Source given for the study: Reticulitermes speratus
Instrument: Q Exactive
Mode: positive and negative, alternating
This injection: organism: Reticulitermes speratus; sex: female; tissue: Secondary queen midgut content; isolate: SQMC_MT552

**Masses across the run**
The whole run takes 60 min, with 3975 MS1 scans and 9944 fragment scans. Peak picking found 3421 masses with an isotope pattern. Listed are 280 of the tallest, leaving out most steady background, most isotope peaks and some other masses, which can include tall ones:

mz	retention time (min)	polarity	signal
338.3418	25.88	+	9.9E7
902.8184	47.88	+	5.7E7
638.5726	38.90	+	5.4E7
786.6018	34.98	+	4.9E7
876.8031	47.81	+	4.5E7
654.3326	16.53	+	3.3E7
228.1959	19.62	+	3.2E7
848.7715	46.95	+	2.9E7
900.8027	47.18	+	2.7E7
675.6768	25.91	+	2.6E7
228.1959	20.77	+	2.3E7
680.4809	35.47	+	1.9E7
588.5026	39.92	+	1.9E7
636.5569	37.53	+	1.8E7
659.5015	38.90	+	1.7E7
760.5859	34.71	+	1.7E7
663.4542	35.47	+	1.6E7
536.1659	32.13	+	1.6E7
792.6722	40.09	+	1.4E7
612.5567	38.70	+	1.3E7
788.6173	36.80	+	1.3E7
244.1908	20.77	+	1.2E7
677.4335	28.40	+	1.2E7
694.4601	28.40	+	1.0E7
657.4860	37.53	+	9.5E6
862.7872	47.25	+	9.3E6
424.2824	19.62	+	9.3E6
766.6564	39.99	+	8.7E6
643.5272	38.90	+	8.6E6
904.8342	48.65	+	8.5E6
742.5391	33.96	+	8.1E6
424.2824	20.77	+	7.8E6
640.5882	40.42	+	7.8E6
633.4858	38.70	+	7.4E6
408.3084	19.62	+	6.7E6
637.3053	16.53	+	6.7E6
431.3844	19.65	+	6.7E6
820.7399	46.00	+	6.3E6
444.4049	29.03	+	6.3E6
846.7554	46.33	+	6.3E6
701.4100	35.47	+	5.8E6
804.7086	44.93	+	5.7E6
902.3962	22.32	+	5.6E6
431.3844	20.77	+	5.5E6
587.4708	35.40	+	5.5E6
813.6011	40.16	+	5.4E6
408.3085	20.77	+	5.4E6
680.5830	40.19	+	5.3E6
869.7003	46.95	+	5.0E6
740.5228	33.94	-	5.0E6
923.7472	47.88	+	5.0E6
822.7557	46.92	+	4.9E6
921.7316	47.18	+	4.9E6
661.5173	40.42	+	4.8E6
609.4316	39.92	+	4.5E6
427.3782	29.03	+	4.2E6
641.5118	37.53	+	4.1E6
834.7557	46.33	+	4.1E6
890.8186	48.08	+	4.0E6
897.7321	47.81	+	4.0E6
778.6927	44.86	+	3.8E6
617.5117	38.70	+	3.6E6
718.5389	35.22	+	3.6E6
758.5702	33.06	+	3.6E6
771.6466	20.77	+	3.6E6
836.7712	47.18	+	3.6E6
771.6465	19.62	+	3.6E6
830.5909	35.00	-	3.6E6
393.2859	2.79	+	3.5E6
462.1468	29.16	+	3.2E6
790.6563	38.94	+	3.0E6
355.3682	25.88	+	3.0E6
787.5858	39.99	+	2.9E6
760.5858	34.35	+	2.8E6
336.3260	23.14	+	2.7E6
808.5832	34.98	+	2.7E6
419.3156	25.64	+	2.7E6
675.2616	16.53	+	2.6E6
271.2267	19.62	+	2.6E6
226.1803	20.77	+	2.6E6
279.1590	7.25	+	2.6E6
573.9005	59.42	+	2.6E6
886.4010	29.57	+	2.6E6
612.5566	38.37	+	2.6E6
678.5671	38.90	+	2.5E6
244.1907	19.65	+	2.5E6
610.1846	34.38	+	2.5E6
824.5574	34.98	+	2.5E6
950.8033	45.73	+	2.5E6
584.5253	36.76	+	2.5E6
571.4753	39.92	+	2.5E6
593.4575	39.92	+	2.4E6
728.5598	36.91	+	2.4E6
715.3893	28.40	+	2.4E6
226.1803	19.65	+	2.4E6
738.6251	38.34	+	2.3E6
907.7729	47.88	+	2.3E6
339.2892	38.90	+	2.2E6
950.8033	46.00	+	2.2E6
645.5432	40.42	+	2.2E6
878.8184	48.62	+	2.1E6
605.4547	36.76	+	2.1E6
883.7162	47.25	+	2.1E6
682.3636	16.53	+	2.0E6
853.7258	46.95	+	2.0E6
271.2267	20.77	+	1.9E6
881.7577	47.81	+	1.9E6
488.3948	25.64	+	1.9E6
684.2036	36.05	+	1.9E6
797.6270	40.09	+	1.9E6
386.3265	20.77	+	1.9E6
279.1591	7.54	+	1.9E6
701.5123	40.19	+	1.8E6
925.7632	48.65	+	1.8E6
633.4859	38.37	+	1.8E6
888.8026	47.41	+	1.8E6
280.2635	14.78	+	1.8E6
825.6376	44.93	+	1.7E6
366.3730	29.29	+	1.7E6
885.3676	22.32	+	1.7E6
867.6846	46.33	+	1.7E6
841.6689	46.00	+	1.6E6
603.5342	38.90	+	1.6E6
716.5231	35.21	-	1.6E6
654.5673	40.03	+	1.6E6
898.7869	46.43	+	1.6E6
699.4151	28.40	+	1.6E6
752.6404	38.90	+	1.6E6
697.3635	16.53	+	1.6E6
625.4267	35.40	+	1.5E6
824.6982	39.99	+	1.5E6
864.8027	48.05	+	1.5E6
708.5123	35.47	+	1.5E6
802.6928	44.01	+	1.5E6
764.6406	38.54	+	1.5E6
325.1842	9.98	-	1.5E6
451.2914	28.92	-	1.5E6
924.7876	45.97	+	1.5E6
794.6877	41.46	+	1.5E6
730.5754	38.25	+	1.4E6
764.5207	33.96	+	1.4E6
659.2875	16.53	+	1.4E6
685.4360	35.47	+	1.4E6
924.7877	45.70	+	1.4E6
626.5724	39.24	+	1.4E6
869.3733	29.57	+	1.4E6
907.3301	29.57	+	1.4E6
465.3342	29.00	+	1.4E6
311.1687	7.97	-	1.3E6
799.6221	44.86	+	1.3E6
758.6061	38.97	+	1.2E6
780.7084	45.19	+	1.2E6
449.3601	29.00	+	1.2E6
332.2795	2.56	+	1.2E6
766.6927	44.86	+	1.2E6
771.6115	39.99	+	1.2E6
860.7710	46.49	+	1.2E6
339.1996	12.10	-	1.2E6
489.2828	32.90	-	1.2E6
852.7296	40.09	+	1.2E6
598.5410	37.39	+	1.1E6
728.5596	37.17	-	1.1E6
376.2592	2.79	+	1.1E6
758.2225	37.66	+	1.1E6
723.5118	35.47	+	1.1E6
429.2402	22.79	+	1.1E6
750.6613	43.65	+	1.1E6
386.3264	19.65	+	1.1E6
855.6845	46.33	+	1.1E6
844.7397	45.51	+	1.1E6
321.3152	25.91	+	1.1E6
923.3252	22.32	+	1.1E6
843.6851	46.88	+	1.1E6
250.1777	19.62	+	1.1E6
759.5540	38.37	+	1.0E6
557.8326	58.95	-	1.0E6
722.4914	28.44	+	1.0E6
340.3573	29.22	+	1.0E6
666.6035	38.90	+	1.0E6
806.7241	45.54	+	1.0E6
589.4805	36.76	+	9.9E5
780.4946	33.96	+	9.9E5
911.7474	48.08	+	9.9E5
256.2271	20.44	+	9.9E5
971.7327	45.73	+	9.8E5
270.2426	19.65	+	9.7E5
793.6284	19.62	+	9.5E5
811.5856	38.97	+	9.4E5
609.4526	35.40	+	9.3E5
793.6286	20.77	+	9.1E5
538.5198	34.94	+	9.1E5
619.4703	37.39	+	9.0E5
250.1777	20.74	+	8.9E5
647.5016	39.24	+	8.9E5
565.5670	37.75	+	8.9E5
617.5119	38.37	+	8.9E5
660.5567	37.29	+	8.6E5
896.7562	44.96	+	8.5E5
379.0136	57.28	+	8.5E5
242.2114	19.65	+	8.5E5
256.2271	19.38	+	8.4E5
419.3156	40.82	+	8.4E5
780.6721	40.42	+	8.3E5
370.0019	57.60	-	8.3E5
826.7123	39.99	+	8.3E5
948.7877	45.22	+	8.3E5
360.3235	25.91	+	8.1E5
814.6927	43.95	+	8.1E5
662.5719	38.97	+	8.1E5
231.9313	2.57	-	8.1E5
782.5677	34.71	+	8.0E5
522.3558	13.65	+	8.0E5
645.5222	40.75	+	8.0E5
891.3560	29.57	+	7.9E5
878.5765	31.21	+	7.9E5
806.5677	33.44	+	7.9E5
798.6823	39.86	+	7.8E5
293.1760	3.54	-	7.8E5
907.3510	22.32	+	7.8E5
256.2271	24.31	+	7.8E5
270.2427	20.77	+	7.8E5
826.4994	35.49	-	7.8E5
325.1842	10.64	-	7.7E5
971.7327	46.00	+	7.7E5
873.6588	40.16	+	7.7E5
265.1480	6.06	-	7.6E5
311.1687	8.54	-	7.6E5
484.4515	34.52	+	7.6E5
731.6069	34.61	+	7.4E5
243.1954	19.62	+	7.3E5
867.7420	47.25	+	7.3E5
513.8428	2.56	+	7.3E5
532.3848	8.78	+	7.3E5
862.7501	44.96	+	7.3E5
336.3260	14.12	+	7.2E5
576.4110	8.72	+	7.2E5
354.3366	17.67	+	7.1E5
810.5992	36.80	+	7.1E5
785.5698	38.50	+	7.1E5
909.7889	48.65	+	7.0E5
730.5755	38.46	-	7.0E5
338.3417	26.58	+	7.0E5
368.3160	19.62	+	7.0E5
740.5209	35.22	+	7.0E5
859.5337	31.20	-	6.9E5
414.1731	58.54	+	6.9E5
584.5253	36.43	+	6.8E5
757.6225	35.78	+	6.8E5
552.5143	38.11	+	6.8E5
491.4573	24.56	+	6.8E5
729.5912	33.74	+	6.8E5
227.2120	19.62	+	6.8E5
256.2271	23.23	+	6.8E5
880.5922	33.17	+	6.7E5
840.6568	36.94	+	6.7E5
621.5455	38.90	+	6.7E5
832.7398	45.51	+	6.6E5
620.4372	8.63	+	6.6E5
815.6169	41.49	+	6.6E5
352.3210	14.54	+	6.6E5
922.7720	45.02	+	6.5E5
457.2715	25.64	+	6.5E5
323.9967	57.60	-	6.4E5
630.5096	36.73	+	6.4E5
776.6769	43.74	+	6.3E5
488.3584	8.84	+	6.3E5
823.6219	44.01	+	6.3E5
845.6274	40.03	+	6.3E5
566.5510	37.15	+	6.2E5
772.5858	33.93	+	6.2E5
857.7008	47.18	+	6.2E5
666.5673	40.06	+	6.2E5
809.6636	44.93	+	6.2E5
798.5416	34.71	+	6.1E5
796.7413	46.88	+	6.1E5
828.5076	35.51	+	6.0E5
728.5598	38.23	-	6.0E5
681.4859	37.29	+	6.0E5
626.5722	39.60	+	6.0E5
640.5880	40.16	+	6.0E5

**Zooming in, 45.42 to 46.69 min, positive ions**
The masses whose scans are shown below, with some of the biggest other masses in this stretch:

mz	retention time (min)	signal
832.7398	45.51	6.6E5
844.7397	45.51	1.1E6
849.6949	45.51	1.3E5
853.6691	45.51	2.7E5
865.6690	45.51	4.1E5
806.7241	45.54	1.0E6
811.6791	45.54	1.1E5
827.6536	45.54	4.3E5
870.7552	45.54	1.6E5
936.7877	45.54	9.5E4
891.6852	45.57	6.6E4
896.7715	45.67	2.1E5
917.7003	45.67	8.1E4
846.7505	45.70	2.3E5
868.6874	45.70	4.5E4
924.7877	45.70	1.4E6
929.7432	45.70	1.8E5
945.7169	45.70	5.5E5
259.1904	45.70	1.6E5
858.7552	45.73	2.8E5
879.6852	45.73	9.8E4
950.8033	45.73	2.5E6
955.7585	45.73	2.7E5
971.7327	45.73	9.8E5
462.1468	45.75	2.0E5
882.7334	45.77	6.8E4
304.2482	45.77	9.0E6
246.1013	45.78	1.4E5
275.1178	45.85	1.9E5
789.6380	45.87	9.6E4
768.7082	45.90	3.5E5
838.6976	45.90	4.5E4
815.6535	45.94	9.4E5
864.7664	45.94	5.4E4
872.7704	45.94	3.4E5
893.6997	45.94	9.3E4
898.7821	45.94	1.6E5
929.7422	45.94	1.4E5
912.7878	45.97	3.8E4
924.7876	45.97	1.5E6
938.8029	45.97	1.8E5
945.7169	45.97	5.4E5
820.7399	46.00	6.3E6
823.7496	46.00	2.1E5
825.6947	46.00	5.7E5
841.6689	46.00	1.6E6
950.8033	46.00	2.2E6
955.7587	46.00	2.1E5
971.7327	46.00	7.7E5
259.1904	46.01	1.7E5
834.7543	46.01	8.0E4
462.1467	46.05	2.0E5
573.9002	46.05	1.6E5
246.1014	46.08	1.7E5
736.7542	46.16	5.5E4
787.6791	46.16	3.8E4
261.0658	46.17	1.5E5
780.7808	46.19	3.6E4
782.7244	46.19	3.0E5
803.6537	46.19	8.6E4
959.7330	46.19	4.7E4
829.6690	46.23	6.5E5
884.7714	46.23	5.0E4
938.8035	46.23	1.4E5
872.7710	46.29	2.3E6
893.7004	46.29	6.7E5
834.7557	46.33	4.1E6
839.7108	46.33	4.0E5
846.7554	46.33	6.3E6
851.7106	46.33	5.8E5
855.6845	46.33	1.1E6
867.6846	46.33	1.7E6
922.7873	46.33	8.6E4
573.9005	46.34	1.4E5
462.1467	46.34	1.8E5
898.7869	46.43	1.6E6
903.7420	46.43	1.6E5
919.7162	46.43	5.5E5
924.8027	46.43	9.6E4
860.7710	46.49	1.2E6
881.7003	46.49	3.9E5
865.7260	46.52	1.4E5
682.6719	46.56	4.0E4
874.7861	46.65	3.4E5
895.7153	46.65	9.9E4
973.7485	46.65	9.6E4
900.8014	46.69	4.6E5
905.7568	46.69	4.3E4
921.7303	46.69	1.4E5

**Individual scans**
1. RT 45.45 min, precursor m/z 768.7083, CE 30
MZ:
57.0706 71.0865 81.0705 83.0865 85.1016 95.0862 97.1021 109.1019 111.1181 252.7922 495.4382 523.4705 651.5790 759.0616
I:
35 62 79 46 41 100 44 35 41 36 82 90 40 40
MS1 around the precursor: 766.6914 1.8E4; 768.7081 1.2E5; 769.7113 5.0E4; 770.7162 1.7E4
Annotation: Best ion formula, uncertain: C47H94NO6+.
Peaks:
  57.0706 = C4H9+
  71.0865 = C5H11+
  81.0705 = C6H9+
  83.0865 = C6H11+
  85.1016 = C6H13+
  95.0862 = C7H11+
  97.1021 = C7H13+
  109.1019 = C8H13+
  111.1181 = C8H15+

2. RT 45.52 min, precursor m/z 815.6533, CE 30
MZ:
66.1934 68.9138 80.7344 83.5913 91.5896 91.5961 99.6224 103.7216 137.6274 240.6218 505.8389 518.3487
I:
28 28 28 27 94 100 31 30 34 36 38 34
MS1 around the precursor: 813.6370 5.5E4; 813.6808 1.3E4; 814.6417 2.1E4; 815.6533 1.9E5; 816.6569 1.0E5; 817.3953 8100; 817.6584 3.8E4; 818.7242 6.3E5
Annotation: Best ion formula, uncertain: C49H92KO6+. This ion alone may not settle the call. Much of the strong signal is not assigned to this ion.

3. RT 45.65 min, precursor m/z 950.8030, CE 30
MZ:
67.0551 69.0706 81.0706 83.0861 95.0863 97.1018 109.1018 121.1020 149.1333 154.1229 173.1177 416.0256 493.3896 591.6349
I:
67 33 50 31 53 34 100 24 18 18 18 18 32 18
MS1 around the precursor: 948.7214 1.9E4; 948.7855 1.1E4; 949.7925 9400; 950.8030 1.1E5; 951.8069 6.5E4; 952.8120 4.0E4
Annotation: No confident match or formula.

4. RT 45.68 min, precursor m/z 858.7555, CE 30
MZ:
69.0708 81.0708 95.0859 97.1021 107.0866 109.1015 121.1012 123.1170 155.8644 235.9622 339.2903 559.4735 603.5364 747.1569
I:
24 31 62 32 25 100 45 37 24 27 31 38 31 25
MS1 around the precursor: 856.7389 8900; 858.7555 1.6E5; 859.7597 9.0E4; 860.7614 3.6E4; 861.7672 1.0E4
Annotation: Lipid: TG 51:4 (C54H96O6, [M+NH4]+).
Peaks:
  69.0708 = C5H9+
  81.0708 = C6H9+
  95.0859 = C7H11+
  97.1021 = C7H13+
  107.0866 = C8H11+
  109.1015 = C8H13+
  121.1012 = C9H13+
  123.1170 = C9H15+
  339.2903 = C21H39O3+
  559.4735 = C36H63O4+
  603.5364 = C39H71O4+

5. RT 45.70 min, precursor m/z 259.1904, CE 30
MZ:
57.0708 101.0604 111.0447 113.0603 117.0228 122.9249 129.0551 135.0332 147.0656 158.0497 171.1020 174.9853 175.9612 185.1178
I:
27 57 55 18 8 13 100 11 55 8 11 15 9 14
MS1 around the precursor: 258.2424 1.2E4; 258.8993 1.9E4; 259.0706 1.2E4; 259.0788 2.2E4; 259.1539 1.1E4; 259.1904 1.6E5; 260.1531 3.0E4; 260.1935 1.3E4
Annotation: [M+H]+ of C14H26O4; best candidate, uncertain: dibutyladipate, CCCCOC(=O)CCCCC(=O)OCCCC. (p = 0.54). Likely class: Fatty Acyls.
Possible structures for C14H26O4 [M+H]+ (probability):
  dibutyladipate, CCCCOC(=O)CCCCC(=O)OCCCC: 0.54
  Diisobutyl adipate, CC(C)COC(=O)CCCCC(=O)OCC(C)C: 0.19
  something else: 0.27
Peaks:
  57.0708 = C4H9+
  101.0604 = C5H9O2+
  111.0447 = C6H7O2+
  113.0603 = C6H9O2+
  129.0551 = C6H9O3+
  147.0656 = C6H11O4+
  171.1020 = C9H15O3+
  185.1178 = C10H17O3+

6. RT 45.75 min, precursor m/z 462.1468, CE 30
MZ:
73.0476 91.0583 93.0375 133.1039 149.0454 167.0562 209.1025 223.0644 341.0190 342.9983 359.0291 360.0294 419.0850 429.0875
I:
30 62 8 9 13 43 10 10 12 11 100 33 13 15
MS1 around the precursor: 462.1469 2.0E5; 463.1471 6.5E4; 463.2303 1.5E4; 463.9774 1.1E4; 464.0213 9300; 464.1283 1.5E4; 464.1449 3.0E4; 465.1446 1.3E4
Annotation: Likely siloxane background ion. (p = 0.95)

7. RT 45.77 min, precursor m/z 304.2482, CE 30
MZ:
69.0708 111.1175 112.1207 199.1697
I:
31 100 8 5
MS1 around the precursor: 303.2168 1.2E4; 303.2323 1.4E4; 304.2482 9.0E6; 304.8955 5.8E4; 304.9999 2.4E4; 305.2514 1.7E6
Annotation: [M+NH4]+ of C16H30O4, probably 2,2,4-Trimethyl-1,3-pentadienol diisobutyrate, CC(C)C(=O)OCC(C)(C)C(OC(=O)C(C)C)C(C)C. (p = 0.87). Likely class: Carboxylic acids and derivatives.
Possible structures for C16H30O4 [M+NH4]+ (probability):
  2,2,4-Trimethyl-1,3-pentadienol diisobutyrate, CC(C)C(=O)OCC(C)(C)C(OC(=O)C(C)C)C(C)C: 0.87
  (3-butanoyloxy-2,2,4-trimethylpentyl) butanoate, CCCC(=O)OCC(C)(C)C(OC(=O)CCC)C(C)C: 0.04
  something else: 0.09
Peaks:
  69.0708 = C5H9+
  111.1175 = C8H15+
  199.1697 = C12H23O2+

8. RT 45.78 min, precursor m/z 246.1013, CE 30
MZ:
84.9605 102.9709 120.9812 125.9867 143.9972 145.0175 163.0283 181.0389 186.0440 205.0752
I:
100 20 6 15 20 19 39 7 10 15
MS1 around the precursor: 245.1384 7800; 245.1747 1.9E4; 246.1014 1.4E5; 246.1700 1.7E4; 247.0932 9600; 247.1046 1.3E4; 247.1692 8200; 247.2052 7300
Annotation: Reads as calcium adduct ion (CaC9H20NO4+). (p = 0.85)

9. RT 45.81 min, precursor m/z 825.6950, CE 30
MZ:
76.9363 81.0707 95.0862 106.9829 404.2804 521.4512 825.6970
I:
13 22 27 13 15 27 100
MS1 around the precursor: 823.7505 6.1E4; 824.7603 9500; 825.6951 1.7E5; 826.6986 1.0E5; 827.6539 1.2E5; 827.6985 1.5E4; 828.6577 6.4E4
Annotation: Ion formula C51H94NaO6+; adduct and structure open. This ion alone may not settle the call.

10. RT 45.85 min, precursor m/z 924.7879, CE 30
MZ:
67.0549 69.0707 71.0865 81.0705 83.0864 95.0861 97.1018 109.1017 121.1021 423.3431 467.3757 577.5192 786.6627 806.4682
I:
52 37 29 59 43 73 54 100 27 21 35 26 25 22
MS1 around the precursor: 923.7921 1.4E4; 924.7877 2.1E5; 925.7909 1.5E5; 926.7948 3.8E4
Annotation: Unknown.

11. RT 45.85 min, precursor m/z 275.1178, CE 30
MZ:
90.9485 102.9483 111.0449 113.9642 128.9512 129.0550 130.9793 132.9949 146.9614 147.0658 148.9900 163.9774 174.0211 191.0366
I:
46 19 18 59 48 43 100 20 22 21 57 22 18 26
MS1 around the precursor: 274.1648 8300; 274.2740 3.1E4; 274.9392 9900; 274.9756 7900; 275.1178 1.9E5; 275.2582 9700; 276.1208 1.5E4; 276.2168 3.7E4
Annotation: Reads as iron adduct ion (FeC11H25NO3+). (p = 0.91)

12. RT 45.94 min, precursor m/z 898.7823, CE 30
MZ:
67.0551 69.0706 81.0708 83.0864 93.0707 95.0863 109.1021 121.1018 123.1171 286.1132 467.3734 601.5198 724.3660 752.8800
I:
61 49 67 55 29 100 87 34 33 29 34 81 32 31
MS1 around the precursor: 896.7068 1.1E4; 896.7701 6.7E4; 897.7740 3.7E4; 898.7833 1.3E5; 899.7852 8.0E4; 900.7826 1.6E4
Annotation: Ion C57H104NO6+, likely [M+NH4]+ of C57H100O6; structure open. (p = 0.93). Likely class: Glycerolipids.
Peaks:
  67.0551 = C5H7+
  69.0706 = C5H9+
  81.0708 = C6H9+
  83.0864 = C6H11+
  93.0707 = C7H9+
  95.0863 = C7H11+
  109.1021 = C8H13+
  121.1018 = C9H13+
  123.1171 = C9H15+
  467.3734 = C28H51O5+
  601.5198 = C39H69O4+

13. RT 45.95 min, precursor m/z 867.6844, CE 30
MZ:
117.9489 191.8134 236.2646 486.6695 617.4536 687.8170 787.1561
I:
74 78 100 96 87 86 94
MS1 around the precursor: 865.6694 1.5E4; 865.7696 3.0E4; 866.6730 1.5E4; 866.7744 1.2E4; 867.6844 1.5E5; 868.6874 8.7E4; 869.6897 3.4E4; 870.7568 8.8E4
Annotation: Ion formula C53H96KO6+; adduct and structure open. This ion alone may not settle the call. Much of the strong signal is not assigned to this ion.

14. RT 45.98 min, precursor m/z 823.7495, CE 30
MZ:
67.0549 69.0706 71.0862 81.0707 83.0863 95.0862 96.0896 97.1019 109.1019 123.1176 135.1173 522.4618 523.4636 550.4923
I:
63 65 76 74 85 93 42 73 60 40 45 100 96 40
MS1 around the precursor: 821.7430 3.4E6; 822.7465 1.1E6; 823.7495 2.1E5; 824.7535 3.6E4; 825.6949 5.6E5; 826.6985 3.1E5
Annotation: Ion formula C50H99N2O6+; adduct and structure open. This ion alone may not settle the call. (p = 0.98).
Peaks:
  67.0549 = C5H7+
  69.0706 = C5H9+
  71.0862 = C5H11+
  81.0707 = C6H9+
  83.0863 = C6H11+
  95.0862 = C7H11+
  97.1019 = C7H13+
  109.1019 = C8H13+
  123.1176 = C9H15+
  135.1173 = C10H15+

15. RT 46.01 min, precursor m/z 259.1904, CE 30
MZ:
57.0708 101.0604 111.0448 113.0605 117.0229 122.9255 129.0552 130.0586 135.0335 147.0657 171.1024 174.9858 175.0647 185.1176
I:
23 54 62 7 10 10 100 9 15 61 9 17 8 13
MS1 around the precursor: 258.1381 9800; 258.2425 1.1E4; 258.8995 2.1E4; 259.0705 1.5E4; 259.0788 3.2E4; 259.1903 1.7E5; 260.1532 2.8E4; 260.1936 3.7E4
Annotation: Ion C14H27O4+, likely [M+H]+ of C14H26O4; structure open. (p = 0.98). Likely class: Fatty Acyls.
Possible structures for C14H26O4 [M+H]+ (probability):
  Diisobutyl adipate, CC(C)COC(=O)CCCCC(=O)OCC(C)C: 0.49
  dibutyladipate, CCCCOC(=O)CCCCC(=O)OCCCC: 0.13
  something else: 0.38
Peaks:
  57.0708 = C4H9+
  101.0604 = C5H9O2+
  111.0448 = C6H7O2+
  113.0605 = C6H9O2+
  129.0552 = C6H9O3+
  147.0657 = C6H11O4+
  171.1024 = C9H15O3+
  185.1176 = C10H17O3+

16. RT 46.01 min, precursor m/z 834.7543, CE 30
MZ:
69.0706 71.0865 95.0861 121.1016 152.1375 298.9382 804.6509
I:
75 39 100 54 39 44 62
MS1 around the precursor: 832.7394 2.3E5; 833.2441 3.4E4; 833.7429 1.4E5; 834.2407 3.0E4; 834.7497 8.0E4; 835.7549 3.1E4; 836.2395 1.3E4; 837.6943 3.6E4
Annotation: Best ion formula, uncertain: C52H100NO6+.
Peaks:
  69.0706 = C5H9+
  71.0865 = C5H11+
  95.0861 = C7H11+
  121.1016 = C9H13+

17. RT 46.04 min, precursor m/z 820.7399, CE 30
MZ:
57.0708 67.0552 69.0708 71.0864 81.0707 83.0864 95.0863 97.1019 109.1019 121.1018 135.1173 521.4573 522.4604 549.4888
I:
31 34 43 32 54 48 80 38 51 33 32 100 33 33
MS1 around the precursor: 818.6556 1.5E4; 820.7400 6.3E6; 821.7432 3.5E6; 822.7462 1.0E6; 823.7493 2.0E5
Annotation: This mass peaks at the same time as that of scan 9, and the two masses fit one molecule, C51H94O6, as [M+Na]+ there and [M+NH4]+ here. Lipid: TG 48:2 (C51H94O6, [M+NH4]+).
Peaks:
  57.0708 = C4H9+
  67.0552 = C5H7+
  69.0708 = C5H9+
  71.0864 = C5H11+
  81.0707 = C6H9+
  83.0864 = C6H11+
  95.0863 = C7H11+
  97.1019 = C7H13+
  109.1019 = C8H13+
  121.1018 = C9H13+
  135.1173 = C10H15+
  521.4573 = C33H61O4+
  549.4888 = C35H65O4+

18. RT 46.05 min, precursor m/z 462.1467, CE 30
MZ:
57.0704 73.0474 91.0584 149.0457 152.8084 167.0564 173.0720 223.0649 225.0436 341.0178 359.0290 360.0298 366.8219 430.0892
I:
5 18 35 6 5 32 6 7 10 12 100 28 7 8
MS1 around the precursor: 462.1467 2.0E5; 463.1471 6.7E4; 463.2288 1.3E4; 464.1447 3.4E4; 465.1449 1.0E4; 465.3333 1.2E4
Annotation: Likely siloxane background ion. (p = 0.95)

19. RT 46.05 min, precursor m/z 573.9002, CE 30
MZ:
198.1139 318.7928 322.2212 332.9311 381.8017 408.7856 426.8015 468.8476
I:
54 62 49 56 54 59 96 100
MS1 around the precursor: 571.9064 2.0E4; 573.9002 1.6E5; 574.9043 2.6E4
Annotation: Likely inorganic or metal-containing ion. (p = 0.65)

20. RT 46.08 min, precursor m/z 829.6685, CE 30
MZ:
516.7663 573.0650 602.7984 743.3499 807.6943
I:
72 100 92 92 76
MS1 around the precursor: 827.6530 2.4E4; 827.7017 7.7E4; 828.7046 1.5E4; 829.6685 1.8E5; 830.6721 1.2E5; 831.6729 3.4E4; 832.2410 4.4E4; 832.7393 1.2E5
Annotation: Ion formula C50H94KO6+; adduct and structure open. This ion alone may not settle the call. Much of the strong signal is not assigned to this ion.

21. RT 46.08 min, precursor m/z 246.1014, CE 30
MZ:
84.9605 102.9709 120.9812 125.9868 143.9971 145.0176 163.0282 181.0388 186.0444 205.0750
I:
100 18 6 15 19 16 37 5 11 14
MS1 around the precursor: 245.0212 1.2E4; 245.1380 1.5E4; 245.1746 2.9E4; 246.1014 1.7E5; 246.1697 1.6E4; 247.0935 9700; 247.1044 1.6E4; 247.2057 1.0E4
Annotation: Reads as calcium adduct ion (CaC9H20NO4+). (p = 0.85)

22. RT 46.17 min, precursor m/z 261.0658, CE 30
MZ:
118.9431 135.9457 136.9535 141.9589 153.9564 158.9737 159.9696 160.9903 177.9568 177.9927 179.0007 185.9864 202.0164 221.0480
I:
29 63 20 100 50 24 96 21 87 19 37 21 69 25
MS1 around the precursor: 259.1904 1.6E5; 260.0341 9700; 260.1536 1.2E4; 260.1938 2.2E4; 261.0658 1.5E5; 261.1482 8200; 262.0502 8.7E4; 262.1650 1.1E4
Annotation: Reads as iron adduct ion (FeC9H19NO4+). (p = 0.83)

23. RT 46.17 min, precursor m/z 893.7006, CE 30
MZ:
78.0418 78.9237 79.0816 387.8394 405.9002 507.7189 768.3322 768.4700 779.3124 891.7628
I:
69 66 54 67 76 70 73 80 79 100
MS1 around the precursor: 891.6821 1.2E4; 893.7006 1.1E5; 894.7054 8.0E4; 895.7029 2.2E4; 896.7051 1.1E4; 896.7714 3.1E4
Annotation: Best ion formula, uncertain: C55H98KO6+. This ion alone may not settle the call. Much of the strong signal is not assigned to this ion.

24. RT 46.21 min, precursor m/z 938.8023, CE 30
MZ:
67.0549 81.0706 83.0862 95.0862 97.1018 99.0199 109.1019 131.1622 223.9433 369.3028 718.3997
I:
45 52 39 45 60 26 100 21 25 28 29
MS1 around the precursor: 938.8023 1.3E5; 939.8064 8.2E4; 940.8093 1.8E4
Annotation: No confident match or formula.

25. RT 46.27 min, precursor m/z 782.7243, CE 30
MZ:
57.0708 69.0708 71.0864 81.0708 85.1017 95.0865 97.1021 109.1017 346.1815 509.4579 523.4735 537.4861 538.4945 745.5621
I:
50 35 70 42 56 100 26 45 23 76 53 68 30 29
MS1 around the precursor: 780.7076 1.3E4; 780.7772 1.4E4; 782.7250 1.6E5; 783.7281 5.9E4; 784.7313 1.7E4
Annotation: Ion formula C48H96NO6+; adduct and structure open. (p = 1.00). Likely class: Glycerolipids.
Peaks:
  57.0708 = C4H9+
  69.0708 = C5H9+
  71.0864 = C5H11+
  81.0708 = C6H9+
  85.1017 = C6H13+
  95.0865 = C7H11+
  97.1021 = C7H13+
  109.1017 = C8H13+
  509.4579 = C32H61O4+
  523.4735 = C33H63O4+

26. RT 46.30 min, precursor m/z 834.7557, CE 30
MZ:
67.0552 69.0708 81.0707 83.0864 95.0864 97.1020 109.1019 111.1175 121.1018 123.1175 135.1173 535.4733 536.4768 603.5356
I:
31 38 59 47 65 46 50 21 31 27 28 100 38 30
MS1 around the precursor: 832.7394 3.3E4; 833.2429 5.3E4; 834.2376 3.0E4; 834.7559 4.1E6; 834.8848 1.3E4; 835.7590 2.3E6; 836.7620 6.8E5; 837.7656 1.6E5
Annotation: [M+NH4]+ of TG 49:2, C52H96O6 (rule-based lipid annotation).
Peaks:
  67.0552 = C5H7+
  69.0708 = C5H9+
  81.0707 = C6H9+
  83.0864 = C6H11+
  95.0864 = C7H11+
  97.1020 = C7H13+
  109.1019 = C8H13+
  111.1175 = C8H15+
  121.1018 = C9H13+
  123.1175 = C9H15+
  135.1173 = C10H15+
  535.4733 = C34H63O4+
  603.5356 = C39H71O4+

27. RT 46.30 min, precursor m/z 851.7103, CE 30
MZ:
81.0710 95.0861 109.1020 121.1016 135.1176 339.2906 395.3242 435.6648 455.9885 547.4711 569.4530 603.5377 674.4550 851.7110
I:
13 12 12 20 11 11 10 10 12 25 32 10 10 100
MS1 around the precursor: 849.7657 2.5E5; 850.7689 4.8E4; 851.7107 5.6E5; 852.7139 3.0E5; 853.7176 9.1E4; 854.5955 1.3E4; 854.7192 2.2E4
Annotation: This mass peaks at the same time as that of scan 13, and the two masses fit one molecule, C53H96O6, as [M+K]+ there and [M+Na]+ here. That would make the ion C53H96NaO6+.
Peaks:
  81.0710 = C6H9+
  95.0861 = C7H11+
  109.1020 = C8H13+
  121.1016 = C9H13+
  135.1176 = C10H15+
  339.2906 = C21H39O3+
  547.4711 = C33H64NaO4+
  603.5377 = C39H71O4+
  851.7110 = C53H96NaO6+ precursor

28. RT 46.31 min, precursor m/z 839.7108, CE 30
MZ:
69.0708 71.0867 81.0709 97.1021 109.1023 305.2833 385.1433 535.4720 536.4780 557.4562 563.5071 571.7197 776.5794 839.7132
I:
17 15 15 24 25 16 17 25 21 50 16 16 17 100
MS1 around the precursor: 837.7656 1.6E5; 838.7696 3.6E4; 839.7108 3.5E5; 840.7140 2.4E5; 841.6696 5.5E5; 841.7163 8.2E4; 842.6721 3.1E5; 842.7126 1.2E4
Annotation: Elutes with scan 26, and together they fit one molecule, C52H96O6, as [M+NH4]+ there and [M+Na]+ here. So this ion is probably C52H96NaO6+.
Peaks:
  69.0708 = C5H9+
  71.0867 = C5H11+
  81.0709 = C6H9+
  97.1021 = C7H13+
  109.1023 = C8H13+
  305.2833 = C19H38NaO+
  535.4720 = C32H64NaO4+
  557.4562 = C34H62NaO4+
  839.7132 = C52H96NaO6+ precursor

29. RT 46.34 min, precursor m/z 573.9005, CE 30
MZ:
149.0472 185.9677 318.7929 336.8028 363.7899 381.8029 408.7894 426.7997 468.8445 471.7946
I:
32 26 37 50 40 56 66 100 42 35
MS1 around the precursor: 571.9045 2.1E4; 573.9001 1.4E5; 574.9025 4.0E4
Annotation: Likely inorganic or metal-containing ion. (p = 0.80)

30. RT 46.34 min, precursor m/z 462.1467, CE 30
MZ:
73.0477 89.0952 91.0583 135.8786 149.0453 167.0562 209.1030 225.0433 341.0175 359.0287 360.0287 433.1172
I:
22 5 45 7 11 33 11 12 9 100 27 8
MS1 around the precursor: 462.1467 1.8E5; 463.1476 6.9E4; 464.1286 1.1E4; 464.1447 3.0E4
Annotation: Likely siloxane background ion. (p = 0.95)

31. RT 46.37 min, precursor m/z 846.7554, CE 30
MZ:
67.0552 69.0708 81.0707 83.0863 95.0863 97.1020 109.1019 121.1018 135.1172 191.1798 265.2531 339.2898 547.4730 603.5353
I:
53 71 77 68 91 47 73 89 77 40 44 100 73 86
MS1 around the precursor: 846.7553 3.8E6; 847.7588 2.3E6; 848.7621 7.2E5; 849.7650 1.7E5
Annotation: This mass peaks at the same time as that of scan 13, and the two masses fit one molecule, C53H96O6, as [M+K]+ there and [M+NH4]+ here. [M+NH4]+ of TG 50:3, C53H96O6 (rule-based lipid annotation).
Peaks:
  67.0552 = C5H7+
  69.0708 = C5H9+
  81.0707 = C6H9+
  83.0863 = C6H11+
  95.0863 = C7H11+
  97.1020 = C7H13+
  109.1019 = C8H13+
  121.1018 = C9H13+
  135.1172 = C10H15+
  191.1798 = C14H23+
  265.2531 = C18H33O+
  339.2898 = C21H39O3+
  547.4730 = C35H63O4+
  603.5353 = C39H71O4+

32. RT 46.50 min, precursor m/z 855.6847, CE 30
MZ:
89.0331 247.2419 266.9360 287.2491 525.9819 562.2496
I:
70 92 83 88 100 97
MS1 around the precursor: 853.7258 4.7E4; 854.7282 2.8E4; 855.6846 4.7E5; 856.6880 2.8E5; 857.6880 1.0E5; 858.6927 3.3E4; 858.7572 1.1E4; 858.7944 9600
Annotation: Elutes with scan 26, and the two masses fit one molecule, C52H96O6, as [M+NH4]+ there and [M+K]+ here. So this ion is probably C52H96KO6+.

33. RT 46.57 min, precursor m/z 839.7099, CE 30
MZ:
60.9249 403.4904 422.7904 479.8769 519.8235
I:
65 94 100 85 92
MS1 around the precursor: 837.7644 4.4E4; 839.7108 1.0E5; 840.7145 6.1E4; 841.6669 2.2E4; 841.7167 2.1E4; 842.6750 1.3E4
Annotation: This mass peaks at the same time as that of scan 26, and together they fit one molecule, C52H96O6, as [M+NH4]+ there and [M+Na]+ here. So this ion is probably C52H96NaO6+.

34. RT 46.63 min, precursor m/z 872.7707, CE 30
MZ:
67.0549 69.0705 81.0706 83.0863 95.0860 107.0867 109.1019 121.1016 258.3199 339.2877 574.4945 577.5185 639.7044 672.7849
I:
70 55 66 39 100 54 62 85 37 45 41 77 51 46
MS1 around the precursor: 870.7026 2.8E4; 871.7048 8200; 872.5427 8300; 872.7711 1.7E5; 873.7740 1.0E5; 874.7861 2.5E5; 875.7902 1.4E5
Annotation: Best ion formula, uncertain: C55H102NO6+. (p = 0.88).
Peaks:
  67.0549 = C5H7+
  69.0705 = C5H9+
  81.0706 = C6H9+
  83.0863 = C6H11+
  95.0860 = C7H11+
  107.0867 = C8H11+
  109.1019 = C8H13+
  121.1016 = C9H13+

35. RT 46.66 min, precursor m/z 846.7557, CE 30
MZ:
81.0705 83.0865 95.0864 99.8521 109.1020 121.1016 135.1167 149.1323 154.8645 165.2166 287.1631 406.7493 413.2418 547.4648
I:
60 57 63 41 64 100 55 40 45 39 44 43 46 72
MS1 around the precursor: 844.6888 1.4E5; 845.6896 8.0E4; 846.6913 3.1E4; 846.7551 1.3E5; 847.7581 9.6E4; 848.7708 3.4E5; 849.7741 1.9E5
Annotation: This mass peaks at the same time as that of scan 13, and together they fit one molecule, C53H96O6, as [M+K]+ there and [M+NH4]+ here. So this ion is probably C53H100NO6+.
Peaks:
  81.0705 = C6H9+
  83.0865 = C6H11+
  95.0864 = C7H11+
  109.1020 = C8H13+
  121.1016 = C9H13+
  135.1167 = C10H15+
  149.1323 = C11H17+

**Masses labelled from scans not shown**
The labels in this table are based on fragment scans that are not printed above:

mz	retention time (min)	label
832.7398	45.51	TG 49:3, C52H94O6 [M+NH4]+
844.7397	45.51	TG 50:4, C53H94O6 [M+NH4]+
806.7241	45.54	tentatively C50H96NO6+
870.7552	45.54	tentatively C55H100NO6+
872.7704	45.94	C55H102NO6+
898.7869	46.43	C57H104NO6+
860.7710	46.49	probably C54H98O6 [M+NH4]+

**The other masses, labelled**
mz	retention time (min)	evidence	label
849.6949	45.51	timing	probably [M+Na]+ of the molecule that gives 844.7397 (TG 50:4)
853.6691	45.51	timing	probably [M+K]+ of the molecule that gives 832.7398 (TG 49:3)
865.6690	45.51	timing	probably [M+K]+ of the molecule that gives 844.7397 (TG 50:4)
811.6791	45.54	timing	probably [M+Na]+ of the molecule that gives 806.7241 (tentatively C50H92O6)
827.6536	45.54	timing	probably [M+K]+ of the molecule that gives 806.7241 (tentatively C50H92O6)
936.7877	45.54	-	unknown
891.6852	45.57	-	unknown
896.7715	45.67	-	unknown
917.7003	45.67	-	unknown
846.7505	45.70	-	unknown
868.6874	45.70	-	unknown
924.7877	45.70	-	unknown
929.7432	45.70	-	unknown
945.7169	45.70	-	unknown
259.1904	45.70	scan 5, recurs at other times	tentatively dibutyladipate, C14H26O4 [M+H]+, usually a lab contaminant (perhaps background, or a peak's tail)
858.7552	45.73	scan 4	TG 51:4, C54H96O6 [M+NH4]+
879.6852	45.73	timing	probably [M+K]+ of the molecule that gives 858.7552 (TG 51:4)
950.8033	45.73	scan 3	unknown
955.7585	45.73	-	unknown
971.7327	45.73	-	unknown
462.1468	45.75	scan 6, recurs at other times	probably a siloxane background ion (perhaps background, or a peak's tail)
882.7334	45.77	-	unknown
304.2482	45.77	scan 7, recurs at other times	likely 2,2,4-Trimethyl-1,3-pentadienol diisobutyrate, C16H30O4 [M+NH4]+, usually a lab contaminant (perhaps background, or a peak's tail)
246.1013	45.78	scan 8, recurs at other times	probably a calcium adduct ion (perhaps background, or a peak's tail)
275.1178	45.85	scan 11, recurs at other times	probably an iron adduct ion (perhaps background, or a peak's tail)
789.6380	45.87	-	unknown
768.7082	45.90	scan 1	tentatively C47H94NO6+
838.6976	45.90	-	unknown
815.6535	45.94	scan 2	tentatively C49H92KO6+ (the spectrum may be mixed)
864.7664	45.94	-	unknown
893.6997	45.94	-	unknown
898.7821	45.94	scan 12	probably C57H100O6 [M+NH4]+
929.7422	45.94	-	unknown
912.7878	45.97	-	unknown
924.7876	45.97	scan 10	unknown
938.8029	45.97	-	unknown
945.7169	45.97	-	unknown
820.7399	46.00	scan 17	TG 48:2, C51H94O6 [M+NH4]+
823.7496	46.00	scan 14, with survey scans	probably an isotope peak of 820.7399, and not the ion that its scan alone suggests
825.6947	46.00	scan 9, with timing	probably [M+Na]+ of the molecule that gives 820.7399 (TG 48:2)
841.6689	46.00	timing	probably [M+K]+ of the molecule that gives 820.7399 (TG 48:2)
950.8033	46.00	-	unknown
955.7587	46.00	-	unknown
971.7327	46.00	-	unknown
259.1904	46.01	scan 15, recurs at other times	probably C14H26O4 [M+H]+ (perhaps background, or a peak's tail)
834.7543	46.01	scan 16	tentatively C52H100NO6+
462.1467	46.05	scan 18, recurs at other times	probably a siloxane background ion (perhaps background, or a peak's tail)
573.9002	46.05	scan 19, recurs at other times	probably an inorganic or metal-containing ion (perhaps background, or a peak's tail)
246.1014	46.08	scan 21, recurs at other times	probably a calcium adduct ion (perhaps background, or a peak's tail)
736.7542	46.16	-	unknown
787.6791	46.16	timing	probably [M+Na]+ of the molecule that gives 782.7244 (C48H92O6)
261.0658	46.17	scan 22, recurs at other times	probably an iron adduct ion (perhaps background, or a peak's tail)
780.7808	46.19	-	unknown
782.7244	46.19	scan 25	C48H96NO6+, which with 787.6791 and 803.6537 fits [M+NH4]+ of C48H92O6
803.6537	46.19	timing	probably [M+K]+ of the molecule that gives 782.7244 (C48H92O6)
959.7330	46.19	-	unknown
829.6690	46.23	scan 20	probably C50H94KO6+ (the spectrum may be mixed)
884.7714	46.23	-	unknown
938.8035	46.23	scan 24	unknown
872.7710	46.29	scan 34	tentatively C55H102NO6+
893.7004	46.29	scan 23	tentatively C55H98KO6+ (the spectrum may be mixed)
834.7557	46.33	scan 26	TG 49:2, C52H96O6 [M+NH4]+
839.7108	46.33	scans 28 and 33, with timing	probably [M+Na]+ of the molecule that gives 834.7557 (TG 49:2)
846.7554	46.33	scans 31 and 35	TG 50:3, C53H96O6 [M+NH4]+
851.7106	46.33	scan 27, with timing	probably [M+Na]+ of the molecule that gives 846.7554 (TG 50:3)
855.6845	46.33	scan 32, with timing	probably [M+K]+ of the molecule that gives 834.7557 (TG 49:2)
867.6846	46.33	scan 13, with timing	probably [M+K]+ of the molecule that gives 846.7554 (TG 50:3)
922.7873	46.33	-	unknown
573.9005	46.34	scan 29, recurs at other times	probably an inorganic or metal-containing ion (perhaps background, or a peak's tail)
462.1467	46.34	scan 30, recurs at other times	probably a siloxane background ion (perhaps background, or a peak's tail)
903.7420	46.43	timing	probably [M+Na]+ of the molecule that gives 898.7869 (C57H100O6)
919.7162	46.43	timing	probably [M+K]+ of the molecule that gives 898.7869 (C57H100O6)
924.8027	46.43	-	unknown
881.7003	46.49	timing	probably [M+K]+ of the molecule that gives 860.7710 (C54H98O6)
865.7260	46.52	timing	probably [M+Na]+ of the molecule that gives 860.7710 (C54H98O6)
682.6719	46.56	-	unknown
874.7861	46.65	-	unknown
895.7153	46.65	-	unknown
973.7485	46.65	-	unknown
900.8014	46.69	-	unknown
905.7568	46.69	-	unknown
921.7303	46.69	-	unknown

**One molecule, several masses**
- At 45.51 min, 3 masses probably come from one molecule, TG 50:4 (C53H94O6): 844.7397 [M+NH4]+, 849.6949 [M+Na]+ and 865.6690 [M+K]+.
- At 45.51 min, 2 masses probably come from one molecule, TG 49:3 (C52H94O6): 832.7398 [M+NH4]+ and 853.6691 [M+K]+.
- At 45.54 min, 3 masses probably come from one molecule, C50H92O6: 806.7241 [M+NH4]+, 811.6791 [M+Na]+ and 827.6536 [M+K]+.
- At 45.73 min, 2 masses probably come from one molecule, TG 51:4 (C54H96O6): 858.7552 [M+NH4]+ and 879.6852 [M+K]+.
- At 46.00 min, 3 masses probably come from one molecule, TG 48:2 (C51H94O6): 820.7399 [M+NH4]+, 825.6947 [M+Na]+ and 841.6689 [M+K]+.
- At 46.19 min, 3 masses probably come from one molecule, C48H92O6: 782.7244 [M+NH4]+, 787.6791 [M+Na]+ and 803.6537 [M+K]+.
- At 46.33 min, 3 masses probably come from one molecule, TG 50:3 (C53H96O6): 846.7554 [M+NH4]+, 851.7106 [M+Na]+ and 867.6846 [M+K]+.
- At 46.33 min, 3 masses probably come from one molecule, TG 49:2 (C52H96O6): 834.7557 [M+NH4]+, 839.7108 [M+Na]+ and 855.6845 [M+K]+.
- At 46.43 min, 3 masses probably come from one molecule, C57H100O6: 898.7869 [M+NH4]+, 903.7420 [M+Na]+ and 919.7162 [M+K]+.
- At 46.49 min, 3 masses probably come from one molecule, C54H98O6: 860.7710 [M+NH4]+, 865.7260 [M+Na]+ and 881.7003 [M+K]+.